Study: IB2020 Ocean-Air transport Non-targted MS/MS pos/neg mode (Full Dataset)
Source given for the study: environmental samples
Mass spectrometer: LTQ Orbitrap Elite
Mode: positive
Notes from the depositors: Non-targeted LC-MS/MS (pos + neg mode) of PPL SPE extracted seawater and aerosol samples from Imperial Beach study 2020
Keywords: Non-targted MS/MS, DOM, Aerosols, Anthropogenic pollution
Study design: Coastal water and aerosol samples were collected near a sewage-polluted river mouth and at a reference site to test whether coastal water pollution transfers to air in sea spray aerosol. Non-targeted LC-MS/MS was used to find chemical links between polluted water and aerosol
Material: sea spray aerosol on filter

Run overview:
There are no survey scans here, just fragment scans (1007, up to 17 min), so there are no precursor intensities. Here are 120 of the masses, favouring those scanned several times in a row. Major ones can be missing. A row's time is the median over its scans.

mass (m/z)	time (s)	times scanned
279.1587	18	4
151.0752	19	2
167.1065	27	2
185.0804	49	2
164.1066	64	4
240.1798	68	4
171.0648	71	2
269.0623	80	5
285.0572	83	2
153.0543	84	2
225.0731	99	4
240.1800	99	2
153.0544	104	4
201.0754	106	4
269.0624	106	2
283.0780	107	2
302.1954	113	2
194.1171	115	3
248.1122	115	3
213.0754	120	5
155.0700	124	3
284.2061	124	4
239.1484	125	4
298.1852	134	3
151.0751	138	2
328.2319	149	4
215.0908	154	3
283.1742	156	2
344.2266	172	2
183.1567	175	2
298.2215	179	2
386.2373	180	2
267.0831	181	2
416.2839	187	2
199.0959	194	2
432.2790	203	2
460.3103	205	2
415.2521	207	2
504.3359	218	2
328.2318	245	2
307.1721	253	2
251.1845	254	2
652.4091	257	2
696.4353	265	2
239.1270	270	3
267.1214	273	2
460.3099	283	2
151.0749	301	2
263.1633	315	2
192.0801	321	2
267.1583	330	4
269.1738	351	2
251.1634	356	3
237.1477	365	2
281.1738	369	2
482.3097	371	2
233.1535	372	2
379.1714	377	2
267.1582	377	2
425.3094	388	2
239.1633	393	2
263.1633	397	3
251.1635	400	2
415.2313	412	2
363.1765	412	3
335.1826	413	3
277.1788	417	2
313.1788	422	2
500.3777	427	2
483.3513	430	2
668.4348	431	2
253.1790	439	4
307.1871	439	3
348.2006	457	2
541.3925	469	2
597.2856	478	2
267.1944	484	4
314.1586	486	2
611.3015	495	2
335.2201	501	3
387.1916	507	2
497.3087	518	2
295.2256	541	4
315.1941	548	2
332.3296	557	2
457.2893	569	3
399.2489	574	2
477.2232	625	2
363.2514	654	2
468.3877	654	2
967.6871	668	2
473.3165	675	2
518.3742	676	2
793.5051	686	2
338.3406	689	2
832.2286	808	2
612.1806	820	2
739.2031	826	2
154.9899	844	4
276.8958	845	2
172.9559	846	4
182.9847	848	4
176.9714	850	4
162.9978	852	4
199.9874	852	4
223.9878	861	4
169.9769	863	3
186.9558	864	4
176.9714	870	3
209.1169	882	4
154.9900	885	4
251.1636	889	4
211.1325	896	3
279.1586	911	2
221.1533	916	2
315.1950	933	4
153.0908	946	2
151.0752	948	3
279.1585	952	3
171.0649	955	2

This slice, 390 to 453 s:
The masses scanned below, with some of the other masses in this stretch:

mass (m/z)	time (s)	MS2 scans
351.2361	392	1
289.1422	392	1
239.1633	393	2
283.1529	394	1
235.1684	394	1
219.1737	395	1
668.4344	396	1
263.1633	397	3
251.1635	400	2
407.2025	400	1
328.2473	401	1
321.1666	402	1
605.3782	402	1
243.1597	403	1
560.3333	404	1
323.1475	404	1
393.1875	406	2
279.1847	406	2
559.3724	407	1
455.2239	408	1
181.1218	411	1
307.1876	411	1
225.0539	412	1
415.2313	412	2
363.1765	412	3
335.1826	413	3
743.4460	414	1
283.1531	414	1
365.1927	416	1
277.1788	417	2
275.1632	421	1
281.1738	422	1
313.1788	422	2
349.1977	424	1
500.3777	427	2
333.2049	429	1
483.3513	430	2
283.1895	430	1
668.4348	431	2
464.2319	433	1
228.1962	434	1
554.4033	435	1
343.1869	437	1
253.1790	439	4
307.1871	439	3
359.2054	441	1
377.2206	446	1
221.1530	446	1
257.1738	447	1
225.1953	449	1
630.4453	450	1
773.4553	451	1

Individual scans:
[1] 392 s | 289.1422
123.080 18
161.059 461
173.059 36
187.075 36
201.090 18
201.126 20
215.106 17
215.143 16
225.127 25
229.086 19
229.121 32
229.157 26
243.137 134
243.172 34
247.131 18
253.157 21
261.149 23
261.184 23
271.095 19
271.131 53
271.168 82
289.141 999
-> Composition C17H21O4+; not identified further.
Annotated peaks: 289.141 precursor; 271.131 C17H19O3+ (H2O lost); 243.137 C16H19O2+ (CH2O2 lost); 229.121 C15H17O2+ (C2H4O2 lost); 225.127 C16H17O+ (CH2O2 + H2O lost); 201.126 C14H17O+ (C3H4O3 lost); 187.075 C12H11O2+; 173.059 C11H9O2+; 161.059 C10H9O2+
Structure candidates for C17H20O4 [M+H]+, most likely first: CC1(C(=O)O)CCCC2(C)c3ccc(O)cc3C(=O)CC12, p=0.49; not listed, p=0.51

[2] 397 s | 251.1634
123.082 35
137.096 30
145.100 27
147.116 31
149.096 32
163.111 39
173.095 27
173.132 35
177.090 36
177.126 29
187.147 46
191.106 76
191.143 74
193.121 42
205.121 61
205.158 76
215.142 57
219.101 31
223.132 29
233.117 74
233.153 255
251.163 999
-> Likely formula C15H22O3 ([M+H]+, ion C15H23O3+).
Annotated peaks: 251.163 precursor; 233.153 C15H21O2+ (H2O lost); 223.132 C13H19O3+ (C2H4 lost); 215.142 C15H19O+ (2 H2O lost); 205.158 C14H21O+ (CH2O2 lost); 205.121 C13H17O2+ (C2H6O lost); 193.121 C12H17O2+ (C3H6O lost); 191.143 C13H19O+ (C2H4O2 lost); 191.106 C12H15O2+ (C3H8O lost); 187.147 C14H19+ (CH2O2 + H2O lost); 177.126 C12H17O+ (C3H6O2 lost); 177.090 C11H13O2+ (C4H10O lost); 173.132 C13H17+ (C2H6O3 lost); 173.095 C12H13O+; 163.111 C11H15O+ (C4H8O2 lost); 149.096 C10H13O+; 147.116 C11H15+; 145.100 C11H13+; 137.096 C9H13O+

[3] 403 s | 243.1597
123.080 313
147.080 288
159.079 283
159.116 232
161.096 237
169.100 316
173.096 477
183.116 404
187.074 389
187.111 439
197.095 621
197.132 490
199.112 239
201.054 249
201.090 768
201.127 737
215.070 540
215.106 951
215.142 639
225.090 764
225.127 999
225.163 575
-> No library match. No confident formula. Small ions: 169.100 C13H13+, 123.080 C8H11O+.

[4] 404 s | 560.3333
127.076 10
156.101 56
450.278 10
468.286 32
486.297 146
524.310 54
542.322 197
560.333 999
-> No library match. Ranked ion formulas (unconfirmed): C28H51NO8P+, score 0.76; C33H47NNaO5+, score 0.24. The first would be C28H50NO8P as [M+H]+. Under C28H51NO8P+: peaks explained: 542.322 C28H49NO7P+, 524.310 C28H47NO6P+, 486.297 C25H45NO6P+, 468.286 C25H43NO5P+, 156.101 C8H14NO2+. Losses from the precursor: H2O to 542.322.

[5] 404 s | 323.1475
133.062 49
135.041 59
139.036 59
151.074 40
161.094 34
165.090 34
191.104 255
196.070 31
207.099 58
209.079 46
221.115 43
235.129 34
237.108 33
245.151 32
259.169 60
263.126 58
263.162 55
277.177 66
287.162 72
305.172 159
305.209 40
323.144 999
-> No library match. No confident formula. Losses from the precursor: C2H4O2 to 263.126, C6H10O5 to 161.094.

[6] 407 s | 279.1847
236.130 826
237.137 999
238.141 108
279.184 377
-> Likely formula C19H22N2 ([M+H]+, ion C19H23N2+).
Annotated peaks: 279.184 precursor; 237.137 C16H17N2+ (C3H6 lost); 236.130 C16H16N2+•

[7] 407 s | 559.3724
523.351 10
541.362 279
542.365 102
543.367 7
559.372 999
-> Best ion formula, uncertain: C32H51N2O6+.
Annotated peaks: 559.372 precursor; 541.362 C32H49N2O5+ (H2O lost)
Structure candidates for C32H50N2O6 [M+H]+, most likely first: CC1CC(C)CC(C)C(O)C(C#N)=CC=CCC(C2CCCC2C(=O)N2CCOCC2)OC(=O)CC(O)C(C)C1, p=0.12; CC1(C)CC(C(CC(=O)O)NC(=O)CON=C2C=C3CCC4C(CCC5(C)C4CCC5(C)O)C3(C)CC2)CCO1, p=0.04; not listed, p=0.84

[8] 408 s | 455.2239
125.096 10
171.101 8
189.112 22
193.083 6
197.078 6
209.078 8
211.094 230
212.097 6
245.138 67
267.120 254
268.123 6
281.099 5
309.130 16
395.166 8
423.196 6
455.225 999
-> Best ion formula, uncertain: C21H36NaO9+.
Annotated peaks: 455.225 precursor; 309.130 C14H22NaO6+; 267.120 C12H20NaO5+; 245.138 C12H21O5+; 211.094 C9H16NaO4+; 189.112 C9H17O4+; 125.096 C8H13O+

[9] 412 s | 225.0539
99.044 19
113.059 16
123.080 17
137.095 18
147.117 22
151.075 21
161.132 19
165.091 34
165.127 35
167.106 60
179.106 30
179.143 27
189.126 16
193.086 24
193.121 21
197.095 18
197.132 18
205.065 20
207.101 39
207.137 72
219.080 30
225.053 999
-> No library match. No confident formula. Small ions: 151.075 C9H11O2+, 99.044 C5H7O2+.

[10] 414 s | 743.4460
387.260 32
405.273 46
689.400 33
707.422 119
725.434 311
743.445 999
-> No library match. Ranked ion formulas (unconfirmed): C41H63N2O10+, score 0.27. Losses from the precursor: H2O to 725.434.

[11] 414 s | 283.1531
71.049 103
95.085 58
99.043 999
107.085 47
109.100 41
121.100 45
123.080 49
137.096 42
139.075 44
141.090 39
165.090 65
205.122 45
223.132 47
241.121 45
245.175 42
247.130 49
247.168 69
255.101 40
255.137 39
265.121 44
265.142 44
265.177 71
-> Composition C15H23O5+; not identified further.
Annotated peaks: 265.142 C15H21O4+ (H2O lost); 223.132 C13H19O3+ (C2H4O2 lost); 205.122 C13H17O2+ (C2H6O3 lost); 165.090 C10H13O2+; 139.075 C8H11O2+; 137.096 C9H13O+; 123.080 C8H11O+; 121.100 C9H13+; 109.100 C8H13+; 107.085 C8H11+; 99.043 C5H7O2+; 95.085 C7H11+; 71.049 C4H7O+
Structure candidates for C15H22O5 [M+H]+, most likely first: artemisinin, CC1CCC2C(C)C(=O)OC3OC4(C)CCC1C32OO4, p=0.08; 2,5,8,11,14-Pentadecanepentone, CC(=O)CCC(=O)CCC(=O)CCC(=O)CCC(C)=O, p=0.05; not listed, p=0.87

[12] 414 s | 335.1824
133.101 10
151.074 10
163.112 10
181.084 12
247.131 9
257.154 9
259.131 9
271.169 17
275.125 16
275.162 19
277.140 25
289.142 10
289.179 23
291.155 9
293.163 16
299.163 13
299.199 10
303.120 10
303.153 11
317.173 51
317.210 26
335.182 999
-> Best ion formula, uncertain: C17H28NaO5+. This scan alone may not settle the call.

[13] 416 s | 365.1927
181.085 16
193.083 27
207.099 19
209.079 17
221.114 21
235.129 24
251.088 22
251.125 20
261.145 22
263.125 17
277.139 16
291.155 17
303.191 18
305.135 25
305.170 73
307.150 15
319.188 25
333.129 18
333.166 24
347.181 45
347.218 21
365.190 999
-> Best ion formula, uncertain: C18H30NaO6+.
Annotated peaks: 365.190 precursor; 347.181 C18H28NaO5+ (H2O lost); 333.166 C17H26NaO5+ (CH4O lost); 307.150 C15H24NaO5+ (C3H6O lost); 305.170 C16H26NaO4+ (C2H4O2 lost); 305.135 C15H22NaO5+ (C3H8O lost); 303.191 C17H28NaO3+ (CH2O3 lost); 291.155 C15H24NaO4+ (C3H6O2 lost); 277.139 C14H22NaO4+ (C4H8O2 lost); 263.125 C13H20NaO4+; 261.145 C14H22NaO3+; 251.125 C12H20NaO4+; 251.088 C11H16NaO5+; 235.129 C12H20NaO3+; 221.114 C11H18NaO3+; 209.079 C11H13O4+; 193.083 C9H14NaO3+; 181.085 C10H13O3+

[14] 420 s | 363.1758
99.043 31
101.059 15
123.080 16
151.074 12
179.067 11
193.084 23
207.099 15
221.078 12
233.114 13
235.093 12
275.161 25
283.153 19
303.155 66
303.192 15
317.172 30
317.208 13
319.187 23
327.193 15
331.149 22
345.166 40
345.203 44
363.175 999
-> Best ion formula, uncertain: C18H28NaO6+. This scan alone may not settle the call.
Annotated peaks: 363.175 precursor; 345.166 C18H26NaO5+ (H2O lost); 319.187 C17H28NaO4+ (CO2 lost); 303.155 C16H24NaO4+ (C2H4O2 lost); 283.153 C15H23O5+ (C3H5NaO lost); 275.161 C15H24NaO3+ (C3H4O3 lost); 235.093 C11H16NaO4+; 233.114 C12H18NaO3+; 221.078 C10H14NaO4+; 207.099 C10H16NaO3+; 193.084 C9H14NaO3+; 179.067 C8H12NaO3+; 151.074 C9H11O2+; 123.080 C8H11O+; 101.059 C5H9O2+; 99.043 C5H7O2+

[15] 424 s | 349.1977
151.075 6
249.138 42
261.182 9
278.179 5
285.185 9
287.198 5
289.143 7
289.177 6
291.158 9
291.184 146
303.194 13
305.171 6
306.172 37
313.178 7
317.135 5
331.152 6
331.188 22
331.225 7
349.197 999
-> Best ion formula, uncertain: C18H30NaO5+. This scan alone may not settle the call.

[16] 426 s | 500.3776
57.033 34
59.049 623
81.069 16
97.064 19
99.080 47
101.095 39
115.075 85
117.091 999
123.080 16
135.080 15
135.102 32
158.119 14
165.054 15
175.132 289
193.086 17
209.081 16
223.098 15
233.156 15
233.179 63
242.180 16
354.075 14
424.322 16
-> Likely PPG (8), CC(O)COC(C)COC(C)COC(C)COC(C)COC(C)COC(C)COC(C)CO (C24H50O9, [M+NH4]+). Class: Organooxygen compounds.
Annotated peaks: 175.132 C9H19O3+; 117.091 C6H13O2+; 115.075 C6H11O2+; 99.080 C6H11O+; 59.049 C3H7O+
Structure candidates for C24H50O9 [M+NH4]+, most likely first: PPG (8), CC(O)COC(C)COC(C)COC(C)COC(C)COC(C)COC(C)COC(C)CO, p=0.71; CC(O)COC(C)COC(C)COC(C)COCC(C)OCC(C)OCC(C)OCC(C)O, p=0.06; not listed, p=0.23

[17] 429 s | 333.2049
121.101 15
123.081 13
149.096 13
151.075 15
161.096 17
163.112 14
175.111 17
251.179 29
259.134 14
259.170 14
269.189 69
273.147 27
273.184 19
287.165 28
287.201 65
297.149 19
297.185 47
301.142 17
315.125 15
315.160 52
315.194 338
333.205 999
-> Likely formula C20H28O4 ([M+H]+, ion C20H29O4+).
Annotated peaks: 333.205 precursor; 315.194 C20H27O3+ (H2O lost); 273.184 C18H25O2+ (C2H4O2 lost); 273.147 C17H21O3+ (C3H8O lost); 269.189 C19H25O+ (CH2O2 + H2O lost); 175.111 C12H15O+; 163.112 C11H15O+; 161.096 C11H13O+; 151.075 C9H11O2+; 121.101 C9H13+
Structure candidates for C20H28O4 [M+H]+, most likely first: Marrubiin, CC1CC2OC(=O)C3(C)CCCC(C)(C23)C1(O)CCc1ccoc1, p=0.26; not listed, p=0.74

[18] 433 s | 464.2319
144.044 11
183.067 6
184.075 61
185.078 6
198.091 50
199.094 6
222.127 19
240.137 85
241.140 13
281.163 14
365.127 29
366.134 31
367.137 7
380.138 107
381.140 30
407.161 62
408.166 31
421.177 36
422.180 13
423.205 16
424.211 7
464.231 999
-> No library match. Ranked ion formulas (unconfirmed): C30H30N3O2+, score 0.56. The first would be C30H29N3O2 as [M+H]+. Under C30H30N3O2+: fragment formulas: 423.205 C28H27N2O2+, 380.138 C24H18N3O2+, 365.127 C24H17N2O2+, 281.163 C18H21N2O+, 240.137 C16H18NO+, 222.127 C16H16N+, 198.091 C13H12NO+, 184.075 C12H10NO+, 144.044 C9H6NO+.

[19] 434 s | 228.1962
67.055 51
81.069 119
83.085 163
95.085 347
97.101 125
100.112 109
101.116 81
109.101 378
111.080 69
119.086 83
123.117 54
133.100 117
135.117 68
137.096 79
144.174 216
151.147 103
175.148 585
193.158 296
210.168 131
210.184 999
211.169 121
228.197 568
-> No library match. No confident formula. Losses from the precursor: NH3 to 211.169, H2O to 210.184, H2O + NH3 to 193.158. Small ions: 151.147 C11H19+, 144.174 C9H22N+, 111.080 C7H11O+, 109.101 C8H13+, 100.112 C6H14N+, 97.101 C7H13+, 95.085 C7H11+, 83.085 C6H11+, 81.069 C6H9+.

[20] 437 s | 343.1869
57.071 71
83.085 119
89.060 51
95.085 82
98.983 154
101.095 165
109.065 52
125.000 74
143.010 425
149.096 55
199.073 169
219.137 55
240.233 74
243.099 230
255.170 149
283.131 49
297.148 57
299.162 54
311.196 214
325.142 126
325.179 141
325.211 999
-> Best ion formula, uncertain: C14H32O7P+.

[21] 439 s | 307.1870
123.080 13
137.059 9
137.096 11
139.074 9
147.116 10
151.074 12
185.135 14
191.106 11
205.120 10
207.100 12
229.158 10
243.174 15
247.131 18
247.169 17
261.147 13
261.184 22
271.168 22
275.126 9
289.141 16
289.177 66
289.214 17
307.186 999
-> Best ion formula, uncertain: C16H28NaO4+. This ion alone may not settle the call.

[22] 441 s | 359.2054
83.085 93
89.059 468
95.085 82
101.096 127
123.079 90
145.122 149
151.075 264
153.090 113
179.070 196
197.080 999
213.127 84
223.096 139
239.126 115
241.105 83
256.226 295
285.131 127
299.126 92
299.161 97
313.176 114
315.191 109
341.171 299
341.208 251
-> Best ion formula, uncertain: C18H31O7+.
Annotated peaks: 239.126 C13H19O4+; 213.127 C15H17O+; 197.080 C10H13O4+; 179.070 C10H11O3+; 153.090 C9H13O2+; 151.075 C9H11O2+; 145.122 C8H17O2+; 123.079 C8H11O+; 101.096 C6H13O+; 95.085 C7H11+; 89.059 C4H9O2+; 83.085 C6H11+

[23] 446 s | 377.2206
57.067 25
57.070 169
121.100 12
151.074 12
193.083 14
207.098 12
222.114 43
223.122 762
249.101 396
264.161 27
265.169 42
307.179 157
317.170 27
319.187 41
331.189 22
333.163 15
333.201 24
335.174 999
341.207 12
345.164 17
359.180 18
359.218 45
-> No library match. Ranked ion formulas (unconfirmed): C24H29N2O2+, score 0.82. The first would be C24H28N2O2 as [M+H]+. Under C24H29N2O2+: fragment formulas: 335.174 C21H23N2O2+, 307.179 C20H23N2O+, 265.169 C18H21N2+, 249.101 C16H13N2O+, 223.122 C15H15N2+, 57.070 C4H9+. Losses from the precursor: C3H6 to 335.174.

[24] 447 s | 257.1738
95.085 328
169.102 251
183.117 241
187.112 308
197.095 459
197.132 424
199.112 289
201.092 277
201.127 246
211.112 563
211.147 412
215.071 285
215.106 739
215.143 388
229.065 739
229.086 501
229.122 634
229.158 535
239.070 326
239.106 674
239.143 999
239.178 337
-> Best ion formula, uncertain: C14H25O4+. This spectrum alone may not be enough to confirm it.

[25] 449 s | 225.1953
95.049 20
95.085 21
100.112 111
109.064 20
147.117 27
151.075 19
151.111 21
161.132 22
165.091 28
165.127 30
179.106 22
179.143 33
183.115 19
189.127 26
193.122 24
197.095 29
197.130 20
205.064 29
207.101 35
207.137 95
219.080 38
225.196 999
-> [M+H]+ of C13H24N2O; a weak lead is Dicyclohexylurea, O=C(NC1CCCCC1)NC1CCCCC1 or something close to it.

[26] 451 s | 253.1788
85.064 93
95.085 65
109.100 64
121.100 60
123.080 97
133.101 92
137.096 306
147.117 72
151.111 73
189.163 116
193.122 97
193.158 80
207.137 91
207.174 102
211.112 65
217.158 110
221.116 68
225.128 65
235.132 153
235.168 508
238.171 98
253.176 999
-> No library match. No confident formula. Losses from the precursor: H2O to 235.168, 2 H2O to 217.158, CH2O2 to 207.174, CH2O2 + H2O to 189.163. Small ions: 151.111 C10H15O+, 147.117 C11H15+, 137.096 C9H13O+, 133.101 C10H13+, 123.080 C8H11O+, 121.100 C9H13+, 109.100 C8H13+, 95.085 C7H11+, 85.064 C5H9O+.

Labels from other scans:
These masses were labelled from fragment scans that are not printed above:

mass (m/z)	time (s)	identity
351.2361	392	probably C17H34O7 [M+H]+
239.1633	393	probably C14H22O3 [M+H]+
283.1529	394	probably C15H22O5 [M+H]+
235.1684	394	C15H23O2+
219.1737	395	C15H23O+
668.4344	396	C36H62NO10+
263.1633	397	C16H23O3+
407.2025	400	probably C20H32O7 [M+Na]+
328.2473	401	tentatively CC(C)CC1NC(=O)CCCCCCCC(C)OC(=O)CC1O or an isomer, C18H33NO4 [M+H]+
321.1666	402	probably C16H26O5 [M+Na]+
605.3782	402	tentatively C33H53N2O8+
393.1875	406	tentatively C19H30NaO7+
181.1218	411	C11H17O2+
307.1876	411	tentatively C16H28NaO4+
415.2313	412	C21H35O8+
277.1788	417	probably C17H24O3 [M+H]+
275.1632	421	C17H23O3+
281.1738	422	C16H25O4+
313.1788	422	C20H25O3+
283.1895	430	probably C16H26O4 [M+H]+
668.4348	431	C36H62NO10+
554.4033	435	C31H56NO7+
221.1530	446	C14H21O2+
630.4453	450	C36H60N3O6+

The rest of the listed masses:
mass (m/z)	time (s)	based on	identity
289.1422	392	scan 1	C17H21O4+
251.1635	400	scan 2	probably C15H22O3 [M+H]+
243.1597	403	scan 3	unknown
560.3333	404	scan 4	unknown
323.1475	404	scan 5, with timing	probably [M+2Na-H]+ of the molecule that gives 279.1847 (C19H22N2)
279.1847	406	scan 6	probably C19H22N2 [M+H]+
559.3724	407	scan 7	tentatively C32H51N2O6+
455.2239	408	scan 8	tentatively C21H36NaO9+
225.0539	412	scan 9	unknown
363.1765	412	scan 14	tentatively C18H28NaO6+
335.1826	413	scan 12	tentatively C17H28NaO5+
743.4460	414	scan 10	unknown
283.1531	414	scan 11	C15H23O5+
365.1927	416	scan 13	tentatively C18H30NaO6+
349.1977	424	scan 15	tentatively C18H30NaO5+
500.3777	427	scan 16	likely PPG (8), C24H50O9 [M+NH4]+, usually a lab contaminant
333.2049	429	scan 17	probably C20H28O4 [M+H]+
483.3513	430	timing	probably [M+H]+ of the molecule that gives 500.3777 (likely PPG (8)), usually a lab contaminant
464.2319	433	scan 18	unknown
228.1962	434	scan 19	unknown
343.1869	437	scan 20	tentatively C14H32O7P+
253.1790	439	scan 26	unknown
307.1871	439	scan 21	tentatively C16H28NaO4+
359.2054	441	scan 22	tentatively C18H31O7+
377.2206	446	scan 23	unknown
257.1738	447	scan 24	tentatively C14H25O4+
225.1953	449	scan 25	tentatively Dicyclohexylurea or an isomer, C13H24N2O [M+H]+, usually a lab contaminant
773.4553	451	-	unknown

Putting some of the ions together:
- At 406 s, 2 masses probably come from one molecule, C19H22N2: 279.1847 [M+H]+ and 323.1475 [M+2Na-H]+.
- At 427 s, 2 masses probably come from one molecule, likely PPG (8) (C24H50O9), usually a lab contaminant: 500.3777 [M+NH4]+ and 483.3513 [M+H]+.